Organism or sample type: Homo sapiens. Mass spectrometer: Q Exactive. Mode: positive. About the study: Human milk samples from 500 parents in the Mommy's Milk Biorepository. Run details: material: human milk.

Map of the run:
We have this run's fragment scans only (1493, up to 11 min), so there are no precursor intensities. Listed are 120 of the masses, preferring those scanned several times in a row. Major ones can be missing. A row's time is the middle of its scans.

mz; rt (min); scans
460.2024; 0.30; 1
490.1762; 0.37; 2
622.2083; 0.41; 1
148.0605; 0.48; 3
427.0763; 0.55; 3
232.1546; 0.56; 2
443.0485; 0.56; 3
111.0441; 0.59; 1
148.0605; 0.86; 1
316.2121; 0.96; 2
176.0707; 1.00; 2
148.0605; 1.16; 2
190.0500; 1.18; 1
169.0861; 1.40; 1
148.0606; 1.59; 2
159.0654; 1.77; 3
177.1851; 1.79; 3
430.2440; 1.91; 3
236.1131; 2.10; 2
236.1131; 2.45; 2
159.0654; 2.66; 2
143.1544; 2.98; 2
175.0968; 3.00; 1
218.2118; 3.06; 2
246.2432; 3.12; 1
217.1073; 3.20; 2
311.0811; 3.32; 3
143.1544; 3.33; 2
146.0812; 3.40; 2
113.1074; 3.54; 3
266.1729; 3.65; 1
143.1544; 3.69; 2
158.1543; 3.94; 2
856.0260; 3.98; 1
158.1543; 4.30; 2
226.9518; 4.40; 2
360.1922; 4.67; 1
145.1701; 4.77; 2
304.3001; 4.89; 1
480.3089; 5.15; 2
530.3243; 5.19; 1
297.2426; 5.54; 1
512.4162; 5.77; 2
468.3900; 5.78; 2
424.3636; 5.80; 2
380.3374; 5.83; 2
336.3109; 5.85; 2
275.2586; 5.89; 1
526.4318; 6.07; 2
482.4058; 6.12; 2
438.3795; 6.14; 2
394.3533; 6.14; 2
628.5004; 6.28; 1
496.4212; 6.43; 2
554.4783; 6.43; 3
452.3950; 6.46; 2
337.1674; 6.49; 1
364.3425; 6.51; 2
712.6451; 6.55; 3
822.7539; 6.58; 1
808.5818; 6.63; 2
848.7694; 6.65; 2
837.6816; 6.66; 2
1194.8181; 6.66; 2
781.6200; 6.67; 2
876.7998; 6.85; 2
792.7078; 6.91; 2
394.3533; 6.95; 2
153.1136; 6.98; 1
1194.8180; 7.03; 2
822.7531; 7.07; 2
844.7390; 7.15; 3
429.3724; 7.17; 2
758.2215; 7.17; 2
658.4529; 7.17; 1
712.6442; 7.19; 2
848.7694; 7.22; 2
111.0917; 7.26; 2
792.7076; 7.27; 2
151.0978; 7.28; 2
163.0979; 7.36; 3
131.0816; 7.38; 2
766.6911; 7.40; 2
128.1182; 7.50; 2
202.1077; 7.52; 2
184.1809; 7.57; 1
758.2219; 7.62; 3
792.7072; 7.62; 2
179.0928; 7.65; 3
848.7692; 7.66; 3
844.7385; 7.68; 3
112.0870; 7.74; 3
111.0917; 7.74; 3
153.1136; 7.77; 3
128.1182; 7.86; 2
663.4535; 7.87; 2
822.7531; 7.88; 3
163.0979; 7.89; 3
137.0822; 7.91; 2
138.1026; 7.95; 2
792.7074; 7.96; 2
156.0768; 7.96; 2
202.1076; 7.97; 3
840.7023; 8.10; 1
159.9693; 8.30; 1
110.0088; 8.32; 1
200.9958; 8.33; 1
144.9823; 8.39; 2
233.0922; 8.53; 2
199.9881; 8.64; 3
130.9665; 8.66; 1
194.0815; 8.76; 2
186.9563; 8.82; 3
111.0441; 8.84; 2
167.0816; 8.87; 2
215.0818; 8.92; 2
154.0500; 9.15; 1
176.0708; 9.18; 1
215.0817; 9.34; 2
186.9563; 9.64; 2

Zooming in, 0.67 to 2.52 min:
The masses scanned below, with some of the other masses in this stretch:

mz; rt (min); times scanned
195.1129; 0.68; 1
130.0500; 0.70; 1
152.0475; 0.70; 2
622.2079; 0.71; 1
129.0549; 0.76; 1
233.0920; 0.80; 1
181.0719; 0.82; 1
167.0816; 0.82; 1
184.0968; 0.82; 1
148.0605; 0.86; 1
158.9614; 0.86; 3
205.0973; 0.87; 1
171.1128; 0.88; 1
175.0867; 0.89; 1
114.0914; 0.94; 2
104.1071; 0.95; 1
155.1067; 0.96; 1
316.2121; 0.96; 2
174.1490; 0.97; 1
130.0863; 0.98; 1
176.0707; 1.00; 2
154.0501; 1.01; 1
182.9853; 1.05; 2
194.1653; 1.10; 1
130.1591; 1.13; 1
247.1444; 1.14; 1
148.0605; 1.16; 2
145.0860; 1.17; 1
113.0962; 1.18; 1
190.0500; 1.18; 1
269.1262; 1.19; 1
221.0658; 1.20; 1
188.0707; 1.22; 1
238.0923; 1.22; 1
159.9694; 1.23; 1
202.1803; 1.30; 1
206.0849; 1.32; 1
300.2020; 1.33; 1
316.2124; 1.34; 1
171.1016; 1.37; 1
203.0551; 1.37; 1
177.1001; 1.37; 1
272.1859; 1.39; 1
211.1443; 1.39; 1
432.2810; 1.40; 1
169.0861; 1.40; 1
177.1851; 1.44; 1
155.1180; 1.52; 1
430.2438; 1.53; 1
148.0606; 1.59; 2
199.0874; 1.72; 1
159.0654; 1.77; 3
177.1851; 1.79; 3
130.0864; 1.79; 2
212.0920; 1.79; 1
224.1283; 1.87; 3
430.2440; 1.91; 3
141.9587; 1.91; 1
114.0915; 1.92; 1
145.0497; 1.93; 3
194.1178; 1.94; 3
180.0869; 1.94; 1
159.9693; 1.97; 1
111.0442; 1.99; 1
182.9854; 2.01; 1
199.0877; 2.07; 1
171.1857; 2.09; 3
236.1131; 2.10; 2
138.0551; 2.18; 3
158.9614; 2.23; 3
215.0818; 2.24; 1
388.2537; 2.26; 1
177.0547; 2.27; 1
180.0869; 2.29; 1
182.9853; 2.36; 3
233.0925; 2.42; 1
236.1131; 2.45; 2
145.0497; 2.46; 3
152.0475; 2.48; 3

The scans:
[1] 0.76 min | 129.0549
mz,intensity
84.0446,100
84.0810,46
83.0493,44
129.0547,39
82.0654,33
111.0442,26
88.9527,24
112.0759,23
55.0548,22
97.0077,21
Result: Losses from the precursor: H2O to 111.0442, CH2O2 to 83.0493, C2H2O3 to 55.0548. Small ions: 111.0442 C6H7O2+, 84.0446 C4H6NO+, 83.0493 C5H7O+. Possible markers: 84.0446 (glutamate or glutamine fragment). No formula scored well. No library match.

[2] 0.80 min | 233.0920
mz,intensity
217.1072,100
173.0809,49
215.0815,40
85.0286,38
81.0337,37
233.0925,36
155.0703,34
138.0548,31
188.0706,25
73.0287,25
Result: Losses from the precursor: H2O to 215.0815, CH3NO to 188.0706. The ion is C12H13N2O3+. Confidence 0.97.

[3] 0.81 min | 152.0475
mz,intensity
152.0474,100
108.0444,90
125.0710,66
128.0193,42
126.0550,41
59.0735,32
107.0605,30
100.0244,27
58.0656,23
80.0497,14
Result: Tentative composition C6H11KNO+. This ion alone may not settle the call. Much of the strong signal is not assigned to this ion.

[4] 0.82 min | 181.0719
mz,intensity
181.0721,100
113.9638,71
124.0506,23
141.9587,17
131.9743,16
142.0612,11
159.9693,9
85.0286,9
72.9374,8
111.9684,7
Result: The ion is C7H9N4O2+.

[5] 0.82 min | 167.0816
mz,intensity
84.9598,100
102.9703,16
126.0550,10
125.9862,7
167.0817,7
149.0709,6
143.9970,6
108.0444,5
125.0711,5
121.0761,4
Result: Ion C8H11N2O2+, likely [M+H]+ of C8H10N2O2; structure open. Much of the strong signal is not assigned to this ion.

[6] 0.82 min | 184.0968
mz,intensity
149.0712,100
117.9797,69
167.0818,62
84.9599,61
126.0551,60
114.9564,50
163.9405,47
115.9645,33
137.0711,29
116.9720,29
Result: Tentative composition C9H14NO3+. A better scan would help confirm this. Much of the strong signal is not assigned to this ion.

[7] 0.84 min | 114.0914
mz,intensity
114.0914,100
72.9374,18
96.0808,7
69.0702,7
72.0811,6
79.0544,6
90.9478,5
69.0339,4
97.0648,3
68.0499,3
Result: Losses from the precursor: H2O to 96.0808, H2O + NH3 to 79.0544, C2H2O to 72.0811, CH3NO to 69.0702. Ion C6H12NO+, likely [M+H]+ of C6H11NO; structure open. Confidence 0.80.
Structure candidates for C6H11NO [M+H]+, most likely first: Caprolactam, OC1=NCCCCC1: 13%; 3-iminohexan-2-one, CCCC(=N)C(C)=O: 5%; other: 82%

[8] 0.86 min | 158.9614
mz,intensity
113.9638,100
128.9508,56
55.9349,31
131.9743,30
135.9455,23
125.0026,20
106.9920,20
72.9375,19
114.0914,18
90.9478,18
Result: Reads as salt cluster ion. Confidence 0.80.

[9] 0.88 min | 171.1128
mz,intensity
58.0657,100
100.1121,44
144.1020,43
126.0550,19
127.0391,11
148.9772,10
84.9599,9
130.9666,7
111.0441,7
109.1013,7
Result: Losses from the precursor: HCN to 144.1020, C2H7N to 126.0550. Assigned product ions: 100.1121 C6H14N+, 58.0657 C3H8N+. Ion C8H15N2O2+, likely [M+H]+ of C8H14N2O2; structure open. Confidence 0.81.

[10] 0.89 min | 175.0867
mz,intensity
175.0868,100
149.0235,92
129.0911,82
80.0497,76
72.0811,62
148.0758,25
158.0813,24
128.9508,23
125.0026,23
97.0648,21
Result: Losses from the precursor: HCN to 148.0758. Tentative composition C10H11N2O+. A better scan would help confirm this. Much of the strong signal is not assigned to this ion.

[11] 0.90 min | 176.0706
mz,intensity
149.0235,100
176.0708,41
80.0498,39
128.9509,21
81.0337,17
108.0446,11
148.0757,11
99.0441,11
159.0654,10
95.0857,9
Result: Losses from the precursor: CO to 148.0757. Tentative composition C10H10NO2+. A better scan would help confirm this.

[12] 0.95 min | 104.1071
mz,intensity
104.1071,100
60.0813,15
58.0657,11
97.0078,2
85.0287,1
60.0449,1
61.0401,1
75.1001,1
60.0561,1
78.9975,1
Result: Losses from the precursor: C2H6O to 58.0657. Likely Choline, C[N+](C)(C)CCO (C5H14NO, [M]+). Confidence 0.86. Class: Organonitrogen compounds. A better scan would help confirm this.
Structure candidates for C5H14NO [M]+, most likely first: Choline, C[N+](C)(C)CCO: 86%; other: 14%

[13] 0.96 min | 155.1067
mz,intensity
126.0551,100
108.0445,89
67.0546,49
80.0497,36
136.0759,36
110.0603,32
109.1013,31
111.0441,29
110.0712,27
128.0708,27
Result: Losses from the precursor: CH2O2 to 109.1013. Ion C9H15O2+, likely [M+H]+ of C9H14O2; structure open. Much of the strong signal is not assigned to this ion.

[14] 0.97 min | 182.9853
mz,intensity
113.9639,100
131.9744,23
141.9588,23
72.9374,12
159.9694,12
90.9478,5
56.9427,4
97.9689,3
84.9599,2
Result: Reads as inorganic or metal-containing ion. Confidence 0.80.

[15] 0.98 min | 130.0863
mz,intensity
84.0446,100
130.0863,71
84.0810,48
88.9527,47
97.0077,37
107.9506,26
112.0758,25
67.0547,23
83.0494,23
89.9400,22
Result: Losses from the precursor: H2O to 112.0758, CH2O2 to 84.0810, C2H6O to 84.0446. Ion C6H12NO2+, likely [M+H]+ of C6H11NO2; structure open. Confidence 0.79.

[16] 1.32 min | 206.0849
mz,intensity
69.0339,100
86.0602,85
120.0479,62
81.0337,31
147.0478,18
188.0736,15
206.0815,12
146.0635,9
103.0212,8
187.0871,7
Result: Fragments: 86.0602 C4H8NO+, 69.0339 C4H5O+. Ion C8H16NO3S+, likely [M+H]+ of C8H15NO3S; structure open. Confidence 0.84.

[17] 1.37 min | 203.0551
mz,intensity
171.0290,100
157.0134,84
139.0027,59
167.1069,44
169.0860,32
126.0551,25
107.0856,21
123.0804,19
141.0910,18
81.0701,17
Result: Ion C8H11O6+, likely [M+H]+ of C8H10O6; structure open. Confidence 0.92.

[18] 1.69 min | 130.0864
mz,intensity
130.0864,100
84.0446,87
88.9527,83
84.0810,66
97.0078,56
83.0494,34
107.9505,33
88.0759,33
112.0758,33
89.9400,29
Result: Losses from the precursor: H2O to 112.0758, C2H2O to 88.0759, CH2O2 to 84.0810, C2H6O to 84.0446. Fragments: 84.0810 C5H10N+, 84.0446 C4H6NO+, 83.0494 C5H7O+. Ion C6H12NO2+, likely [M+H]+ of C6H11NO2; structure open. Confidence 0.79.

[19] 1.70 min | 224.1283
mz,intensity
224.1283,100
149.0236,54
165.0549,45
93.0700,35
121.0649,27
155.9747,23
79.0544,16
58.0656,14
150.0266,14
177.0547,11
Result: Losses from the precursor: C3H9N to 165.0549. Tentative composition C12H18NO3+. Confidence 0.55.

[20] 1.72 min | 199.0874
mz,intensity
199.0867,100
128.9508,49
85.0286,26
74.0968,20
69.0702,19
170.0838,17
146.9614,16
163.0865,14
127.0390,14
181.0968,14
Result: Tentative composition C12H11N2O+. A better scan would help confirm this.

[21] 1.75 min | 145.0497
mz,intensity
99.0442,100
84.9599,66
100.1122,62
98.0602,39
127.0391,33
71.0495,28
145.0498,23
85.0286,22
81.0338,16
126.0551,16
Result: Losses from the precursor: H2O to 127.0391, CH2O2 to 99.0442, C2H4O2 to 85.0286, C2H2O3 to 71.0495. Fragment formulas: 127.0391 C6H7O3+, 99.0442 C5H7O2+, 71.0495 C4H7O+. The ion is C6H9O4+.

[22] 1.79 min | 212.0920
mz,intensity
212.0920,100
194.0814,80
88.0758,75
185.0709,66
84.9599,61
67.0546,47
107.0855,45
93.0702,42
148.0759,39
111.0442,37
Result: Losses from the precursor: H2O to 194.0814, CH2O2 + H2O to 148.0759. Fragment formulas: 194.0814 C10H12NO3+, 88.0758 C4H10NO+, 67.0546 C5H7+. Ion C10H14NO4+, likely [M+H]+ of C10H13NO4; structure open. Confidence 0.83.

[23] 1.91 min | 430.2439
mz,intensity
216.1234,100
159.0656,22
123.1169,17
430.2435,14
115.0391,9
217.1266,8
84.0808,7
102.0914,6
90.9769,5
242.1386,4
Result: Peaks explained: 216.1234 C10H18NO4+, 159.0656 C7H11O4+, 123.1169 C9H15+, 115.0391 C5H7O3+. Likely COC(=O)CCC(=O)OCCN1C(C)(C)CC(OC(=O)CCC(=O)OC)CC1(C)C (C21H35NO8, [M+H]+). Confidence 0.77. Class: Carboxylic acids and derivatives.
Structure candidates for C21H35NO8 [M+H]+, most likely first: COC(=O)CCC(=O)OCCN1C(C)(C)CC(OC(=O)CCC(=O)OC)CC1(C)C: 77%; other: 23%

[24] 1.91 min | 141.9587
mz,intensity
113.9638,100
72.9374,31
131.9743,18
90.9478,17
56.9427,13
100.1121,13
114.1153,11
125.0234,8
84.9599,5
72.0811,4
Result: Reads as inorganic or metal-containing ion. Confidence 0.80.

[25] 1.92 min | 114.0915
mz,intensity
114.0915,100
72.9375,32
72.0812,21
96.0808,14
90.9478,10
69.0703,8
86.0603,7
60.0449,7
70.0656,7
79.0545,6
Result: Losses from the precursor: H2O to 96.0808, C2H4 to 86.0603, C2H2O to 72.0812, CH3NO to 69.0703. Ion C6H12NO+, likely [M+H]+ of C6H11NO; structure open. Confidence 0.80.
Structure candidates for C6H11NO [M+H]+, most likely first: Caprolactam, OC1=NCCCCC1: 13%; 3-iminohexan-2-one, CCCC(=N)C(C)=O: 5%; other: 82%

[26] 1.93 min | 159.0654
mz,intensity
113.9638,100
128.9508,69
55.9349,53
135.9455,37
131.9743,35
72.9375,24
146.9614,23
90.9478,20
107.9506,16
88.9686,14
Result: The ion is C7H11O4+. Possibly formed in the source. Much of the strong signal is not assigned to this ion.

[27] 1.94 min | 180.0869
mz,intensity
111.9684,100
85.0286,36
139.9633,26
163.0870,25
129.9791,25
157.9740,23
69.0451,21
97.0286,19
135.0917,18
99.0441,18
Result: Tentative composition C6H14NO5+. Much of the strong signal is not assigned to this ion.

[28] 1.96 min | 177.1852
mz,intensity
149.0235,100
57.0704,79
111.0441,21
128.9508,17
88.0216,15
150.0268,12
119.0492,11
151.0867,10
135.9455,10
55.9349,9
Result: Tentative composition C10H25O2+. Much of the strong signal is not assigned to this ion.

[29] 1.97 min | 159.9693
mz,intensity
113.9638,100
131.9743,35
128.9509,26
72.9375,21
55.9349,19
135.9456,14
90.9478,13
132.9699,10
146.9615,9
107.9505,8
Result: Reads as inorganic or metal-containing ion. Confidence 0.80.

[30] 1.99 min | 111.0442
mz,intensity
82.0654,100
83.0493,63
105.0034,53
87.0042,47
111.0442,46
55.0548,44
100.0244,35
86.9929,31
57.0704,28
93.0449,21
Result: Losses from the precursor: CO to 83.0493. Ion C6H7O2+, likely [M+H]+ of C6H6O2; structure open.

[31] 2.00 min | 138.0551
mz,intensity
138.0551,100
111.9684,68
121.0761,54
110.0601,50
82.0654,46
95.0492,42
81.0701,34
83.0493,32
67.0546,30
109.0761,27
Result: Losses from the precursor: CO to 110.0601, HNCO to 95.0492. Assigned product ions: 110.0601 C6H8NO+, 95.0492 C6H7O+, 82.0654 C5H8N+. The ion is C7H8NO2+.

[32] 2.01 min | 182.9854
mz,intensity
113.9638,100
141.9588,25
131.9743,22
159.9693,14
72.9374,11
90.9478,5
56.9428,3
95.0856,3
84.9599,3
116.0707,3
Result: Reads as inorganic or metal-containing ion. Confidence 0.80.

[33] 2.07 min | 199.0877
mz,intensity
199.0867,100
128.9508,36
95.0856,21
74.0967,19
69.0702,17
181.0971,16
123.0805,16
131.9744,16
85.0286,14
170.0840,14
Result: Small ions: 123.0805 C8H11O+, 95.0856 C7H11+, 69.0702 C5H9+. No formula scored well. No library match.

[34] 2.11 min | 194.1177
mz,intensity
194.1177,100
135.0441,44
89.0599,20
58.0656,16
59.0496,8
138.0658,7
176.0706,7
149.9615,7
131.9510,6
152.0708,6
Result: Losses from the precursor: C3H6 to 152.0708, C3H9N to 135.0441. Tentative composition C11H16NO2+. Confidence 0.66.
Structure candidates for C11H16NO2 [M]+, most likely first: (3-carboxyphenyl)methyl-trimethylazanium, C[N+](C)(C)Cc1cccc(C(=O)O)c1: 41%; (4-carboxyphenyl)methyl-trimethylazanium, C[N+](C)(C)Cc1ccc(C(=O)O)cc1: 5%; other: 54%

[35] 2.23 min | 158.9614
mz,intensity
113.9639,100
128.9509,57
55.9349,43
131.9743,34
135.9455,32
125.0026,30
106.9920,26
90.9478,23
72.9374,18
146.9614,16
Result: Reads as salt cluster ion. Confidence 0.80.

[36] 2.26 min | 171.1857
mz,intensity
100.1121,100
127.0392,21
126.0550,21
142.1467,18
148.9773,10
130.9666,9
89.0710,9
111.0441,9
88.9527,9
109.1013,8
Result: Ion C10H23N2+, likely [M+H]+ of C10H22N2; structure open. Confidence 0.90.

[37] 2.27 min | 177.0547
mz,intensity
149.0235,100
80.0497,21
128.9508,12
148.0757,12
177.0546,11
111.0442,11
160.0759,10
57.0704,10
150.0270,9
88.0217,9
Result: Losses from the precursor: C2H4 to 149.0235. Fragments: 149.0235 C8H5O3+, 111.0442 C6H7O2+. Tentative composition C10H9O3+. Possibly formed in the source. Confidence 0.79.

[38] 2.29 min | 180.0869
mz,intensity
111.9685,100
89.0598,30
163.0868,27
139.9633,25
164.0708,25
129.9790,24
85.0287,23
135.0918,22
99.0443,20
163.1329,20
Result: Tentative composition C6H14NO5+. Much of the strong signal is not assigned to this ion.

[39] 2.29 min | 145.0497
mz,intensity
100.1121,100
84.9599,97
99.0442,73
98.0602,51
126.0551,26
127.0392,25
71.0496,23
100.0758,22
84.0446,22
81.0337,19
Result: Losses from the precursor: H2O to 127.0392, CH2O2 to 99.0442, CH2O2 + H2O to 81.0337, C2H2O3 to 71.0496. Small ions: 127.0392 C6H7O3+, 99.0442 C5H7O2+, 84.0446 C4H6NO+, 81.0337 C5H5O+, 71.0496 C4H7O+. Possible markers: 84.0446 (glutamate or glutamine fragment). No formula scored well. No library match.

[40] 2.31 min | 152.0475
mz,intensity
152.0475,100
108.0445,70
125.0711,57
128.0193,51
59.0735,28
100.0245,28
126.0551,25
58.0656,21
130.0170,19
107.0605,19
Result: Tentative composition C6H11KNO+. This ion alone may not settle the call. Much of the strong signal is not assigned to this ion.

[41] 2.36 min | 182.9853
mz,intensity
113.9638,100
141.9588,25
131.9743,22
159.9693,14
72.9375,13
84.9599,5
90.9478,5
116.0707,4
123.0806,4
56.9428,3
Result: Reads as inorganic or metal-containing ion. Confidence 0.80.

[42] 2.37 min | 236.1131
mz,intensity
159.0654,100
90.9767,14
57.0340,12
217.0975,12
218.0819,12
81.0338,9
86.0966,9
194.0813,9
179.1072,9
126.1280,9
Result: Likely triacetin, CC(=O)OCC(COC(C)=O)OC(C)=O (C9H14O6, [M+NH4]+). Confidence 0.83.
Structure candidates for C9H14O6 [M+NH4]+, most likely first: triacetin, CC(=O)OCC(COC(C)=O)OC(C)=O: 83%; other: 17%

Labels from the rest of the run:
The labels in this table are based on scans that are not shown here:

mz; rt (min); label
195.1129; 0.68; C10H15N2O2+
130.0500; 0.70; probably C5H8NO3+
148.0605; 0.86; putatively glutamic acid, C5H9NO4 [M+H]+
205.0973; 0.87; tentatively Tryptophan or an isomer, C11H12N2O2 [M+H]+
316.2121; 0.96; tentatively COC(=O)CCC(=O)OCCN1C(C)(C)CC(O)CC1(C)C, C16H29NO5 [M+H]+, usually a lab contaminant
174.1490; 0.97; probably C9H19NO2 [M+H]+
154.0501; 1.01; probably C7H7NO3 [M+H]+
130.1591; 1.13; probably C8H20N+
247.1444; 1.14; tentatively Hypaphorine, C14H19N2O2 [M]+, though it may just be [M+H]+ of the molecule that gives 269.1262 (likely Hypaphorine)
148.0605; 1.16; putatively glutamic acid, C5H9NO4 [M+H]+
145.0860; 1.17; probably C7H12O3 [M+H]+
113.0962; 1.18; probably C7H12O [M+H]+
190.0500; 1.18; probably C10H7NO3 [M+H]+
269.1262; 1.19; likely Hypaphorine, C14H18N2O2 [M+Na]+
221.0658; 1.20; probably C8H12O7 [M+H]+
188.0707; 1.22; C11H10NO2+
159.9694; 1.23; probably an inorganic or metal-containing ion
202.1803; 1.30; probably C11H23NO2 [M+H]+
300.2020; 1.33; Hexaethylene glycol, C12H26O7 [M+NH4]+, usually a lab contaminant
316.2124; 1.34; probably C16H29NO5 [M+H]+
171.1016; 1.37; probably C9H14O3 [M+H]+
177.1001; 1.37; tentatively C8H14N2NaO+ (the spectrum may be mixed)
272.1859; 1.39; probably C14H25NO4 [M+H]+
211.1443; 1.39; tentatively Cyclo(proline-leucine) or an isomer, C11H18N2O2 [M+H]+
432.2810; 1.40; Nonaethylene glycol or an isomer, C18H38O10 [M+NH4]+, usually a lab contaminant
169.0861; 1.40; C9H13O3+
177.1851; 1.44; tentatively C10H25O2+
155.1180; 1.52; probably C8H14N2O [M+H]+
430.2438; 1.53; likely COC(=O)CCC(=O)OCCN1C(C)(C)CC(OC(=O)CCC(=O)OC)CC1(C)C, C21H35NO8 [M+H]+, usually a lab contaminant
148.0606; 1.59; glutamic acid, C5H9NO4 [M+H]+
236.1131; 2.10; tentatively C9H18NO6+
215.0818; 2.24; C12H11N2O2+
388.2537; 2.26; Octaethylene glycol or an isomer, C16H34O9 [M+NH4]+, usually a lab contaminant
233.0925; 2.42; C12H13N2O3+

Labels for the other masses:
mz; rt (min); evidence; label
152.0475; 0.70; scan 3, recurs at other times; tentatively C6H11KNO+ (the spectrum may be mixed) (perhaps background, or a peak's tail)
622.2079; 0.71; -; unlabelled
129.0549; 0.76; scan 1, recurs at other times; unlabelled (perhaps background, or a peak's tail)
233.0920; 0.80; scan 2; C12H13N2O3+
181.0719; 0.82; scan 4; probably C7H9N4O2+
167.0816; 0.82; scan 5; probably C8H10N2O2 [M+H]+ (the spectrum may be mixed)
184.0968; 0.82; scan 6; tentatively C9H14NO3+ (the spectrum may be mixed)
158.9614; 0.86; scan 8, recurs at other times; probably a salt cluster ion (perhaps background, or a peak's tail)
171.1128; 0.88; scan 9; probably C8H14N2O2 [M+H]+
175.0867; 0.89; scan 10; tentatively C10H11N2O+ (the spectrum may be mixed)
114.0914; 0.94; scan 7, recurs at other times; probably C6H11NO [M+H]+ (perhaps background, or a peak's tail)
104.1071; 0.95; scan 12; likely Choline, C5H14NO [M]+
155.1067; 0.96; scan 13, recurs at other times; probably C9H14O2 [M+H]+ (the spectrum may be mixed) (perhaps background, or a peak's tail)
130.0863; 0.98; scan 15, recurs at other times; probably C6H11NO2 [M+H]+ (perhaps background, or a peak's tail)
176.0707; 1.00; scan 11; tentatively C10H10NO2+
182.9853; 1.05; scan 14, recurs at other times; probably an inorganic or metal-containing ion (perhaps background, or a peak's tail)
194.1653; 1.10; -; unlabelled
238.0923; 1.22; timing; probably [M+NH4]+ of the molecule that gives 221.0658 (C8H12O7)
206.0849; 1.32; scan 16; probably C8H15NO3S [M+H]+
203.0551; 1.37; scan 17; probably C8H10O6 [M+H]+
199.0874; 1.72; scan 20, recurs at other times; tentatively C12H11N2O+ (perhaps background, or a peak's tail)
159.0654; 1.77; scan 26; probably C7H11O4+ (the spectrum may be mixed)
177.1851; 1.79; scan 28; tentatively C10H25O2+ (the spectrum may be mixed)
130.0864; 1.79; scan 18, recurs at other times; probably C6H11NO2 [M+H]+ (perhaps background, or a peak's tail)
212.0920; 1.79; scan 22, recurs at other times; probably C10H13NO4 [M+H]+ (perhaps background, or a peak's tail)
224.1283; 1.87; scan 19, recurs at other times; tentatively C12H18NO3+ (perhaps background, or a peak's tail)
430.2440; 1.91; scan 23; likely COC(=O)CCC(=O)OCCN1C(C)(C)CC(OC(=O)CCC(=O)OC)CC1(C)C, C21H35NO8 [M+H]+, usually a lab contaminant
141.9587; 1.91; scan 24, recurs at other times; probably an inorganic or metal-containing ion (perhaps background, or a peak's tail)
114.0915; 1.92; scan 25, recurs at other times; probably C6H11NO [M+H]+ (perhaps background, or a peak's tail)
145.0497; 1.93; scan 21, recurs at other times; probably C6H9O4+ (perhaps background, or a peak's tail)
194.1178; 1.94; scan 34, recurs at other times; tentatively C11H16NO2+ (perhaps background, or a peak's tail)
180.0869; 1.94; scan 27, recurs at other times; tentatively C6H14NO5+ (the spectrum may be mixed) (perhaps background, or a peak's tail)
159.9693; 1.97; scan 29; probably an inorganic or metal-containing ion
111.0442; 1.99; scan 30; probably C6H6O2 [M+H]+
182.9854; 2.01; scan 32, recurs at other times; probably an inorganic or metal-containing ion (perhaps background, or a peak's tail)
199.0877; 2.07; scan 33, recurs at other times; unlabelled (perhaps background, or a peak's tail)
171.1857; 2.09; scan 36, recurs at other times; probably C10H22N2 [M+H]+ (perhaps background, or a peak's tail)
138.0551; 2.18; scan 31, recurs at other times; probably C7H8NO2+ (perhaps background, or a peak's tail)
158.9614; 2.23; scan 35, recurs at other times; probably a salt cluster ion (perhaps background, or a peak's tail)
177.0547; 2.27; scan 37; tentatively C10H9O3+
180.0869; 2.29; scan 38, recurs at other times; tentatively C6H14NO5+ (the spectrum may be mixed) (perhaps background, or a peak's tail)
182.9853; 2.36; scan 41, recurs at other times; probably an inorganic or metal-containing ion (perhaps background, or a peak's tail)
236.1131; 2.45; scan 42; likely triacetin, C9H14O6 [M+NH4]+
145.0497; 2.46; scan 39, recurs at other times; unlabelled (perhaps background, or a peak's tail)
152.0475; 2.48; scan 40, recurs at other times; tentatively C6H11KNO+ (the spectrum may be mixed) (perhaps background, or a peak's tail)

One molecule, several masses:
- At 1.20 min, 2 masses probably come from one molecule, C8H12O7: 221.0658 [M+H]+ and 238.0923 [M+NH4]+.